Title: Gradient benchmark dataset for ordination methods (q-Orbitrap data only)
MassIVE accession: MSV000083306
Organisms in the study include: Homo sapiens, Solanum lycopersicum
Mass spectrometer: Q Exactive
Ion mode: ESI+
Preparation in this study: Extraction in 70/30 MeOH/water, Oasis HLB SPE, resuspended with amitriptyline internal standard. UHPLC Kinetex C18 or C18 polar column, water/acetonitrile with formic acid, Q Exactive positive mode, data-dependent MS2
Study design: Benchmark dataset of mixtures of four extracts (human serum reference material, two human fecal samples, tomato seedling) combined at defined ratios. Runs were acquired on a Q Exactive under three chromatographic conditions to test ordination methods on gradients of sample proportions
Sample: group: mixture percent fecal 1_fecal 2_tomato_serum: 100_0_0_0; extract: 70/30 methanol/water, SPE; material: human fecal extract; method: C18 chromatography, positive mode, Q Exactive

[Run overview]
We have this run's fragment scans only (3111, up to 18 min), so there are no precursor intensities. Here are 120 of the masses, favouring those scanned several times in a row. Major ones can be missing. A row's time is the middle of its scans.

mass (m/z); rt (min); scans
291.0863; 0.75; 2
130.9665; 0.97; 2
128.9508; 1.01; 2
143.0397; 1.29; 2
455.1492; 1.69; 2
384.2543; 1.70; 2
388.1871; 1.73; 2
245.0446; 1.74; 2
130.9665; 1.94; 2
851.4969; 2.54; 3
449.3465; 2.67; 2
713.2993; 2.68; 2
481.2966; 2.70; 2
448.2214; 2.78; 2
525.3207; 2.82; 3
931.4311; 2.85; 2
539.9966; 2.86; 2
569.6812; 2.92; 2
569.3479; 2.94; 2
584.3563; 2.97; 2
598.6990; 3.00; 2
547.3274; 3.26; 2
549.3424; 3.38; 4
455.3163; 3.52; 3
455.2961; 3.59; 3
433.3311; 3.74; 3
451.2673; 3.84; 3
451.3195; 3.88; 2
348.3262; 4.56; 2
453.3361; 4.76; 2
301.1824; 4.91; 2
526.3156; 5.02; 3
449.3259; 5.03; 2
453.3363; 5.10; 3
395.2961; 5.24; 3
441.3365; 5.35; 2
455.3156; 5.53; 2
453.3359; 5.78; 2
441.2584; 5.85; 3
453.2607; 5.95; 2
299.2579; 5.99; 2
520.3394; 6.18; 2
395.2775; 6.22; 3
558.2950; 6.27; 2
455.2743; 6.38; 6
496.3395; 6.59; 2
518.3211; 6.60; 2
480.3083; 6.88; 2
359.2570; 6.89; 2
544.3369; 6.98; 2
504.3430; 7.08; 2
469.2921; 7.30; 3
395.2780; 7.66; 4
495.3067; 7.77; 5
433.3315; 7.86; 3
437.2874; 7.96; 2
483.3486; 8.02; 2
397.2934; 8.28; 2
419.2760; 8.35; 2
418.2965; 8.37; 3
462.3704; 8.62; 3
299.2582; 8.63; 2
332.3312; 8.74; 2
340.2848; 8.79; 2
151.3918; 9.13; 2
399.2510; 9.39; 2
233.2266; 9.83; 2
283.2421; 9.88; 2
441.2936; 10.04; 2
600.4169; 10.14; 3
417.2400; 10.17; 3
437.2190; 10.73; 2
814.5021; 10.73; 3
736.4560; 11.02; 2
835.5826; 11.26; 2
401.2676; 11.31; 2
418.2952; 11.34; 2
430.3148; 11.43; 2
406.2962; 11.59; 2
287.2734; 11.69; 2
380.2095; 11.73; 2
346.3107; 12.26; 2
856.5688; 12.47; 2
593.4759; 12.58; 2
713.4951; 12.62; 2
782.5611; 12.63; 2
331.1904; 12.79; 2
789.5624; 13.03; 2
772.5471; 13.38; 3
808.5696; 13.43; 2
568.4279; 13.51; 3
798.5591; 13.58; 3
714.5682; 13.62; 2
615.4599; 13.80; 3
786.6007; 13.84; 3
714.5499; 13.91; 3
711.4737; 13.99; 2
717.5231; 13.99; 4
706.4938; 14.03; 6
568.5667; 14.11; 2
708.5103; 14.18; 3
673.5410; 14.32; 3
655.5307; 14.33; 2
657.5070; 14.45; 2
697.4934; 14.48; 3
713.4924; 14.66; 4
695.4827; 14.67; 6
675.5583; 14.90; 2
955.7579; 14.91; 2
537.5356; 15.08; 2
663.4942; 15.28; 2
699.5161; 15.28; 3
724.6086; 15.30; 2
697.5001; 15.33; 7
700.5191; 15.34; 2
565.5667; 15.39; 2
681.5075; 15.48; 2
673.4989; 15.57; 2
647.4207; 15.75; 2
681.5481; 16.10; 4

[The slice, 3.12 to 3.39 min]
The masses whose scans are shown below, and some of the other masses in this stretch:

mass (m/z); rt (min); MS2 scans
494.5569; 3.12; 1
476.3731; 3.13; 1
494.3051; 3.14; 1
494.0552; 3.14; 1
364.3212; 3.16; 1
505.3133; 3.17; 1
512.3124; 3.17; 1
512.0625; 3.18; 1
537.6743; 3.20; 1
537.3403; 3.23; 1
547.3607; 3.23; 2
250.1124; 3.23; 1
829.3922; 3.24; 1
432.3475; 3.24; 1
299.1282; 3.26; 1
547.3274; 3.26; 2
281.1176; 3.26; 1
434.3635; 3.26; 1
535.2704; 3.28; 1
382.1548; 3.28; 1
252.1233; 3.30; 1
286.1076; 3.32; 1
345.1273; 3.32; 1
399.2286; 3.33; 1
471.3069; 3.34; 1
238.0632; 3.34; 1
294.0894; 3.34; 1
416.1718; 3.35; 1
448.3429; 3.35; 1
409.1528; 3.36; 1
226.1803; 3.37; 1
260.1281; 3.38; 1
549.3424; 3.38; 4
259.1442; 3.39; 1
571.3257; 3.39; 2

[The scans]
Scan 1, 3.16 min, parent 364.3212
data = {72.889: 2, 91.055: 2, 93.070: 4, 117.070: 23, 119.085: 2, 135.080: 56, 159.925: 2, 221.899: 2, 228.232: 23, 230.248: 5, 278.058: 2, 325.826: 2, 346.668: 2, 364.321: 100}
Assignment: C23H42NO2+; most likely C23H42NO2 as [M]+. No structure assigned. (p = 0.83). Class: Benzene and substituted derivatives.
Peak assignments:
  91.055 = C7H7+
  93.070 = C7H9+
  117.070 = C9H9+
  119.085 = C9H11+
  135.080 = C9H11O+
  228.232 = C14H30NO+
  230.248 = C14H32NO+
  364.321 = precursor

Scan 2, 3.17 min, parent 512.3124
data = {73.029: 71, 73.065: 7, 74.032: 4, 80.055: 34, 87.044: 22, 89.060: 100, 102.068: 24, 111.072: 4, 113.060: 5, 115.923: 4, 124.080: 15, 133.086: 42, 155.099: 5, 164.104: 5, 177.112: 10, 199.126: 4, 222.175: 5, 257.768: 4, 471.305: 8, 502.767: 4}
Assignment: Fragments with one fitting formula: 89.060 C4H9O2+, 87.044 C4H7O2+, 73.065 C4H9O+, 73.029 C3H5O2+. Often a marker: 89.060 (polyethylene glycol unit); isomers are possible. No confident formula. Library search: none.

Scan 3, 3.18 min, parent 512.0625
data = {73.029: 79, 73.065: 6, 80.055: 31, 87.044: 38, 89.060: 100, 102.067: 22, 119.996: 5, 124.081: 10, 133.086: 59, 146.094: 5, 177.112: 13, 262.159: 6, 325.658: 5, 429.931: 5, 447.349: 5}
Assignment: Fragments with one fitting formula: 89.060 C4H9O2+, 87.044 C4H7O2+, 73.065 C4H9O+, 73.029 C3H5O2+. Often a marker: 89.060 (polyethylene glycol unit); isomers are possible. No confident formula. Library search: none.

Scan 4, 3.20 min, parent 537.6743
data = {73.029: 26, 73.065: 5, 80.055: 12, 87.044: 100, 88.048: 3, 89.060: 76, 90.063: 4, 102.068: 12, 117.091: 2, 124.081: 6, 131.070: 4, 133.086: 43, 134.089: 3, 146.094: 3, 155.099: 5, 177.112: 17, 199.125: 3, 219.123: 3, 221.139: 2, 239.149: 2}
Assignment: Fragments with one fitting formula: 89.060 C4H9O2+, 87.044 C4H7O2+, 73.029 C3H5O2+. Often a marker: 89.060 (polyethylene glycol unit); isomers are possible. No confident formula. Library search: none.

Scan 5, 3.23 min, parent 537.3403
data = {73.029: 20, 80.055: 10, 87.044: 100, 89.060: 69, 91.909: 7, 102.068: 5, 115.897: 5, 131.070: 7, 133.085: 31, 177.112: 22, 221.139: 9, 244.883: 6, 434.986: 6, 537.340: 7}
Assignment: Candidate ion formulas, none certain: C28H50NaO8+ 0.56. If right, neutral C28H50O8, [M+Na]+. Under C28H50NaO8+: assigned ions: 131.070 C6H11O3+, 87.044 C4H7O2+, 73.029 C3H5O2+. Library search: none.

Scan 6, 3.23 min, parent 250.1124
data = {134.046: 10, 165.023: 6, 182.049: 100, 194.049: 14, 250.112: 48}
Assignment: The ion is C11H16N5S+. (p = 0.99). Class: Imidazopyrimidines.
Peak assignments:
  134.046 = C5H4N5+
  165.023 = C6H5N4S+ (loss of C5H11N)
  182.049 = C6H8N5S+ (loss of C5H8)
  194.049 = C7H8N5S+ (loss of C4H8)
  250.112 = precursor

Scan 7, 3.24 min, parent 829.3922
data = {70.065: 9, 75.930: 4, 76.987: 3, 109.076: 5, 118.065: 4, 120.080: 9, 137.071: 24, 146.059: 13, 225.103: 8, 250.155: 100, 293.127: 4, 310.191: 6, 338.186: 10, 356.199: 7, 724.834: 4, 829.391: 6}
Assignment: Fragments with one fitting formula: 137.071 C7H9N2O+, 120.080 C8H10N+, 70.065 C4H8N+. No confident formula. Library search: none.

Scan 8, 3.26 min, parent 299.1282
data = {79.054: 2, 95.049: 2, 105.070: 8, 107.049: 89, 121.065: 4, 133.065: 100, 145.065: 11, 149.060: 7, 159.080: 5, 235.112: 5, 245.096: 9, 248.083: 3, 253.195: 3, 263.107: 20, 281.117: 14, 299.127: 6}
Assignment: Level 2: Enterolactone | C18H18O4 | [M+H]+ | O=C1OCC(Cc2cccc(O)c2)C1Cc1cccc(O)c1. Belongs to Lignans, neolignans and related compounds / Furanoid lignans.
Peak assignments:
  79.054 = C6H7+
  105.070 = C8H9+
  107.049 = C7H7O+
  121.065 = C8H9O+
  133.065 = C9H9O+
  145.065 = C10H9O+
  149.060 = C9H9O2+
  159.080 = C11H11O+
  235.112 = C17H15O+ (loss of CH2O2 + H2O)
  245.096 = C18H13O+ (loss of 3 H2O)
  263.107 = C18H15O2+ (loss of 2 H2O)
  281.117 = C18H17O3+ (loss of H2O)
  299.127 = precursor

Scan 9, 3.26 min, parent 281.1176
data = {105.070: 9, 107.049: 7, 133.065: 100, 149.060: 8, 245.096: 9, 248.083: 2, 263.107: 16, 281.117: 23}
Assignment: Elutes with scan 8, and together they fit one molecule, C18H18O4, as [M+H]+ there and [M+H-H2O]+ here. So this ion is probably C18H17O3+.
Peak assignments:
  105.070 = C8H9+
  107.049 = C7H7O+
  133.065 = C9H9O+
  149.060 = C9H9O2+
  245.096 = C18H13O+ (loss of 2 H2O)
  263.107 = C18H15O2+ (loss of H2O)
  281.117 = precursor

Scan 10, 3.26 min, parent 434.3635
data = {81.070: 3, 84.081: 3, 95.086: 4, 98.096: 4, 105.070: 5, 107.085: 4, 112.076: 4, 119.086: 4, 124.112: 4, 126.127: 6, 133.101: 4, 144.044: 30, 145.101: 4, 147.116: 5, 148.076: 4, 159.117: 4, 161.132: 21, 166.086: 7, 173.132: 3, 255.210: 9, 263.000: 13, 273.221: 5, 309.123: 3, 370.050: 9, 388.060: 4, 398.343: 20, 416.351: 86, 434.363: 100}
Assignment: C27H48NO3+; most likely C27H47NO3 as [M+H]+. No structure assigned. (p = 0.99). Class: Steroids and steroid derivatives.
Peak assignments:
  95.086 = C7H11+
  98.096 = C6H12N+
  105.070 = C8H9+
  107.085 = C8H11+
  112.076 = C6H10NO+
  119.086 = C9H11+
  124.112 = C8H14N+
  126.127 = C8H16N+
  144.044 = C9H6NO+
  145.101 = C11H13+
  147.116 = C11H15+
  148.076 = C9H10NO+
  159.117 = C12H15+
  161.132 = C12H17+
  166.086 = C9H12NO2+
  273.221 = C19H29O+
  398.343 = C27H44NO+ (loss of 2 H2O)
  416.351 = C27H46NO2+ (loss of H2O)
  434.363 = precursor
Structure candidates for C27H47NO3 [M+H]+, most likely first:
  CC1CNC(C(C)C2C(O)CC3C4CCC5CC(O)CCC5(C)C4CCC32C)C(O)C1 (in silico) (0.06)
  22,26-Epimino-5alpha-cholestan-3beta,16alpha-20-triol, CC1CCC(C(C)(O)C2C(O)CC3C4CCC5CC(O)CCC5(C)C4CCC32C)NC1 (in silico) (0.05)
  CC1CNC(C(C)C2CCC3C4CC(O)C5CC(O)CCC5(C)C4CCC23C)C(O)C1 (0.04)
  not listed (0.85)

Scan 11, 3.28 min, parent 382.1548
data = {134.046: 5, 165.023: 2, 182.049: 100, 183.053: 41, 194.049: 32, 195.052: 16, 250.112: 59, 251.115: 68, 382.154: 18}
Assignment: Likely CSc1nc(NCC=C(C)C)c2ncn(C3OC(CO)C(O)C3O)c2n1 (C16H23N5O4S, [M+H]+). (p = 0.73). Class: Purine nucleosides.
Peak assignments:
  134.046 = C5H4N5+
  182.049 = C6H8N5S+
  194.049 = C7H8N5S+
  250.112 = C11H16N5S+
  251.115 = C13H17NO4+•
  382.154 = precursor
Structure candidates for C16H23N5O4S [M+H]+, most likely first:
  CSc1nc(NCC=C(C)C)c2ncn(C3OC(CO)C(O)C3O)c2n1 (0.73)
  not listed (0.27)

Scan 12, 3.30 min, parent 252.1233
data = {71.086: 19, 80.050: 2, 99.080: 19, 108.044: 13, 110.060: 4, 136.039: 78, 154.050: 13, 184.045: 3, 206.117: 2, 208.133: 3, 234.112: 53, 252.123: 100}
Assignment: C13H18NO4+; most likely C13H17NO4 as [M+H]+. No structure assigned. (p = 0.99). Class: Benzene and substituted derivatives.
Peak assignments:
  71.086 = C5H11+
  99.080 = C6H11O+
  108.044 = C6H6NO+
  110.060 = C6H8NO+
  136.039 = C7H6NO2+
  154.050 = C7H8NO3+ (loss of C6H10O)
  208.133 = C12H18NO2+ (loss of CO2)
  234.112 = C13H16NO3+ (loss of H2O)
  252.123 = precursor
Structure candidates for C13H17NO4 [M+H]+, most likely first:
  2-hydroxy-5-(3-methylpentanoylamino)benzoic acid, CCC(C)CC(=O)Nc1ccc(O)c(C(=O)O)c1 (0.18)
  5-(hexanoylamino)-2-hydroxybenzoic acid, CCCCCC(=O)Nc1ccc(O)c(C(=O)O)c1 (0.14)
  not listed (0.68)

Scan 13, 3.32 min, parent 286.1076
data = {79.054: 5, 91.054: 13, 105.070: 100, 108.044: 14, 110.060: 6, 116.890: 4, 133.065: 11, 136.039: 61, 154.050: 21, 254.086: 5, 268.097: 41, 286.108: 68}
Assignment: [M+H]+ of C16H15NO4; best candidate, uncertain: 2-hydroxy-5-(3-phenylpropanoylamino)benzoic acid, O=C(CCc1ccccc1)Nc1ccc(O)c(C(=O)O)c1. (p = 0.68). Class: Benzene and substituted derivatives.
Peak assignments:
  79.054 = C6H7+
  91.054 = C7H7+
  105.070 = C8H9+
  108.044 = C6H6NO+
  110.060 = C6H8NO+
  133.065 = C9H9O+
  136.039 = C7H6NO2+
  154.050 = C7H8NO3+
  268.097 = C16H14NO3+ (loss of H2O)
  286.108 = precursor
Structure candidates for C16H15NO4 [M+H]+, most likely first:
  2-hydroxy-5-(3-phenylpropanoylamino)benzoic acid, O=C(CCc1ccccc1)Nc1ccc(O)c(C(=O)O)c1 (0.68)
  not listed (0.32)

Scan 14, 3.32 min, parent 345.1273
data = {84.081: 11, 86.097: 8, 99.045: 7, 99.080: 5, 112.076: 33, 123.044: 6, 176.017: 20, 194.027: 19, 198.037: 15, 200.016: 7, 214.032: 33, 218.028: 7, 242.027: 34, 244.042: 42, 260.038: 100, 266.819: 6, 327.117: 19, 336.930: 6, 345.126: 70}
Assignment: Neutral losses: H2O to 327.117. Candidate ion formulas, none certain: C12H22N2NaO8+ 0.73; C18H21N2O3S+ 0.27. If right, neutral C12H22N2O8, [M+Na]+. Under C12H22N2NaO8+: peaks explained: 327.117 C12H20N2NaO7+, 260.038 C7H11NNaO8+, 244.042 C7H11NNaO7+, 242.027 C7H9NNaO7+, 218.028 C5H9NNaO7+, 214.032 C6H9NNaO6+, 200.016 C5H7NNaO6+, 198.037 C6H9NNaO5+, 194.027 C3H9NNaO7+, 176.017 C3H7NNaO6+, 123.044 C7H7O2+, 112.076 C6H10NO+, 99.080 C6H11O+, 99.045 C5H7O2+, 86.097 C5H12N+, 84.081 C5H10N+. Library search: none.

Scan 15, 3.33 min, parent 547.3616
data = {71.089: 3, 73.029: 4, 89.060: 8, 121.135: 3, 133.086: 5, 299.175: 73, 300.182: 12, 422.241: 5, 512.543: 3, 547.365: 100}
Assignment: Fragments with one fitting formula: 89.060 C4H9O2+. No confident formula. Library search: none.

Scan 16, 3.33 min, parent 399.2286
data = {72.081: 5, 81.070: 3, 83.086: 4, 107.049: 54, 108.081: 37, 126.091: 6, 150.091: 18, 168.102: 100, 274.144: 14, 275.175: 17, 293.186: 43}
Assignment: C23H31N2O4+; most likely C23H30N2O4 as [M+H]+. No structure assigned. (p = 0.84).
Peak assignments:
  72.081 = C4H10N+
  107.049 = C7H7O+
  108.081 = C7H10N+
  126.091 = C7H12NO+
  150.091 = C9H12NO+
  168.102 = C9H14NO2+
  274.144 = C16H20NO3+
  275.175 = C16H23N2O2+
  293.186 = C16H25N2O3+

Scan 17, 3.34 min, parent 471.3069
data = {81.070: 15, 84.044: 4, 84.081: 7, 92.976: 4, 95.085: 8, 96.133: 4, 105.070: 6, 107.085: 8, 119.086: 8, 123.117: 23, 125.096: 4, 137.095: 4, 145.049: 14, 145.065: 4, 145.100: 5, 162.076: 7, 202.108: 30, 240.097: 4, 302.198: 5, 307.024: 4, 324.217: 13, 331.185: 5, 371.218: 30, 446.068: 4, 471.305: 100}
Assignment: Best ion formula, uncertain: C24H43N2O7+. (p = 0.78).
Peak assignments:
  81.070 = C6H9+
  84.044 = C4H6NO+
  84.081 = C5H10N+
  95.085 = C7H11+
  105.070 = C8H9+
  107.085 = C8H11+
  119.086 = C9H11+
  125.096 = C8H13O+
  145.049 = C6H9O4+
  145.065 = C10H9O+
  145.100 = C11H13+
  162.076 = C6H12NO4+
  202.108 = C9H16NO4+
  324.217 = C18H30NO4+
  331.185 = C15H27N2O6+
  371.218 = C18H31N2O6+
  471.305 = precursor

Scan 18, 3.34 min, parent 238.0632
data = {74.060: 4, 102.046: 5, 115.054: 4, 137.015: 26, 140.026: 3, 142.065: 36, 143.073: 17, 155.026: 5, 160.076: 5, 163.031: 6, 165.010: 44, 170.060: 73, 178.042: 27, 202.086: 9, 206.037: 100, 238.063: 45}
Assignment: C12H13ClNO2+; most likely C12H12ClNO2 as [M+H]+. No structure assigned. (p = 0.97).
Peak assignments:
  137.015 = C8H6Cl+
  142.065 = C10H8N+ (loss of C2H5ClO2)
  143.073 = C10H9N+•
  155.026 = C8H8ClO+ (loss of C4H5NO)
  160.076 = C10H10NO+ (loss of C2H3ClO)
  163.031 = C10H8Cl+ (loss of C2H5NO2)
  165.010 = C9H6ClO+ (loss of C3H7NO)
  170.060 = C11H8NO+
  178.042 = C10H9ClN+ (loss of C2H4O2)
  202.086 = C12H12NO2+ (loss of HCl)
  206.037 = C11H9ClNO+ (loss of CH4O)
  238.063 = precursor

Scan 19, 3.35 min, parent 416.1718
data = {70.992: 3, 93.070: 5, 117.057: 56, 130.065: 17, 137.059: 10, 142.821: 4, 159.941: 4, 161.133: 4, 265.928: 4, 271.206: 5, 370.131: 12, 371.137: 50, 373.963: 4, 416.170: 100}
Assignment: Neutral losses: C2H6O to 370.131. Fragments with one fitting formula: 161.133 C12H17+, 130.065 C9H8N+, 93.070 C7H9+. Often a marker: 130.065 (indole methylene); isomers are possible. No confident formula. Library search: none.

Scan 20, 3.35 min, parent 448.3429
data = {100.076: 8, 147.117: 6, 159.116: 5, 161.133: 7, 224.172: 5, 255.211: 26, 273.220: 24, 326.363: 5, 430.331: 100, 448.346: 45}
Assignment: The ion is C27H46NO4+. (p = 1.00). Class: Steroids and steroid derivatives.
Peak assignments:
  100.076 = C5H10NO+
  147.117 = C11H15+
  159.116 = C12H15+
  161.133 = C12H17+
  255.211 = C19H27+
  273.220 = C19H29O+
  430.331 = C27H44NO3+ (loss of H2O)
  448.346 = precursor

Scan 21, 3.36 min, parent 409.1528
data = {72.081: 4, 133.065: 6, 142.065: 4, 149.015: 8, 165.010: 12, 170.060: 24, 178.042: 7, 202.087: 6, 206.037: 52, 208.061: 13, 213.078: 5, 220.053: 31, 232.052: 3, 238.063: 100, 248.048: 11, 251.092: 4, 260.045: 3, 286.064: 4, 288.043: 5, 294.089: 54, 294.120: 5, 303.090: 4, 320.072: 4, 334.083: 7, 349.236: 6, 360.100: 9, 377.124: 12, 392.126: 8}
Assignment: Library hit: amlodipine; C20H25ClN2O5; [M+H]+; CCOC(=O)C1=C(COCCN)NC(C)=C(C(=O)OC)C1c1ccccc1Cl. Class: Organoheterocyclic compounds / Pyridines and derivatives.
Peak assignments:
  149.015 = C9H6Cl+
  165.010 = C9H6ClO+
  170.060 = C11H8NO+
  178.042 = C10H9ClN+
  202.087 = C12H12NO2+
  206.037 = C11H9ClNO+
  208.061 = C10H10NO4+
  213.078 = C10H14ClN2O+
  220.053 = C12H11ClNO+
  232.052 = C13H11ClNO+
  238.063 = C12H13ClNO2+
  248.048 = C13H11ClNO2+
  294.089 = C15H17ClNO3+
  303.090 = C16H16ClN2O2+
  334.083 = C17H17ClNO4+ (loss of C3H9NO)
  360.100 = C19H19ClNO4+
  392.126 = C20H23ClNO5+ (loss of NH3)

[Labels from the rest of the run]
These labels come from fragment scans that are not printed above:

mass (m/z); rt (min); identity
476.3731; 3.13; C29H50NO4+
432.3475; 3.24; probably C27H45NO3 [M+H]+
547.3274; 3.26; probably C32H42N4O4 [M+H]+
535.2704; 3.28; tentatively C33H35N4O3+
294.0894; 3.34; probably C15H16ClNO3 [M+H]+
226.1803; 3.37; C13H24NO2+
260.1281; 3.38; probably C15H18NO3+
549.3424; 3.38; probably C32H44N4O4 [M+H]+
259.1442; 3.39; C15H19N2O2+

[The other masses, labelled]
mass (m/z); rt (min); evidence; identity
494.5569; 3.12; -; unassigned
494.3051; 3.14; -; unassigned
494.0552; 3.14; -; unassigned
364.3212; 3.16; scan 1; probably C23H42NO2 [M]+
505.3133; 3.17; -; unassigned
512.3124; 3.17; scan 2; unassigned
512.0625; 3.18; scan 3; unassigned
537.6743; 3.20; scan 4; unassigned
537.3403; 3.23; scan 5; unassigned
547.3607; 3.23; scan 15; unassigned
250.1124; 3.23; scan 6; C11H16N5S+
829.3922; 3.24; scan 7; unassigned
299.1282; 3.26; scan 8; putatively Enterolactone, C18H18O4 [M+H]+
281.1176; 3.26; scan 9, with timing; probably [M+H-H2O]+ of the molecule that gives 299.1282 (putatively Enterolactone)
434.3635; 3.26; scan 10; probably C27H47NO3 [M+H]+
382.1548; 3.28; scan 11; likely CSc1nc(NCC=C(C)C)c2ncn(C3OC(CO)C(O)C3O)c2n1, C16H23N5O4S [M+H]+
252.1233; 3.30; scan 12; probably C13H17NO4 [M+H]+
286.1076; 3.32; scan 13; tentatively 2-hydroxy-5-(3-phenylpropanoylamino)benzoic acid, C16H15NO4 [M+H]+
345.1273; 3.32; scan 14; unassigned
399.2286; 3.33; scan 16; probably C23H30N2O4 [M+H]+
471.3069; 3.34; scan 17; tentatively C24H43N2O7+
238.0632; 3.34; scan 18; probably C12H12ClNO2 [M+H]+
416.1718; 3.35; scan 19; unassigned
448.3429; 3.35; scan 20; C27H46NO4+
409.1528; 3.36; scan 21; putatively amlodipine, C20H25ClN2O5 [M+H]+
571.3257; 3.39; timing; probably [M+Na]+ of the molecule that gives 549.3424 (C32H44N4O4)

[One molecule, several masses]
- At 3.26 min, 2 masses probably come from one molecule, putatively Enterolactone (C18H18O4): 299.1282 [M+H]+ and 281.1176 [M+H-H2O]+.
- At 3.38 min, 2 masses probably come from one molecule, C32H44N4O4: 549.3424 [M+H]+ and 571.3257 [M+Na]+.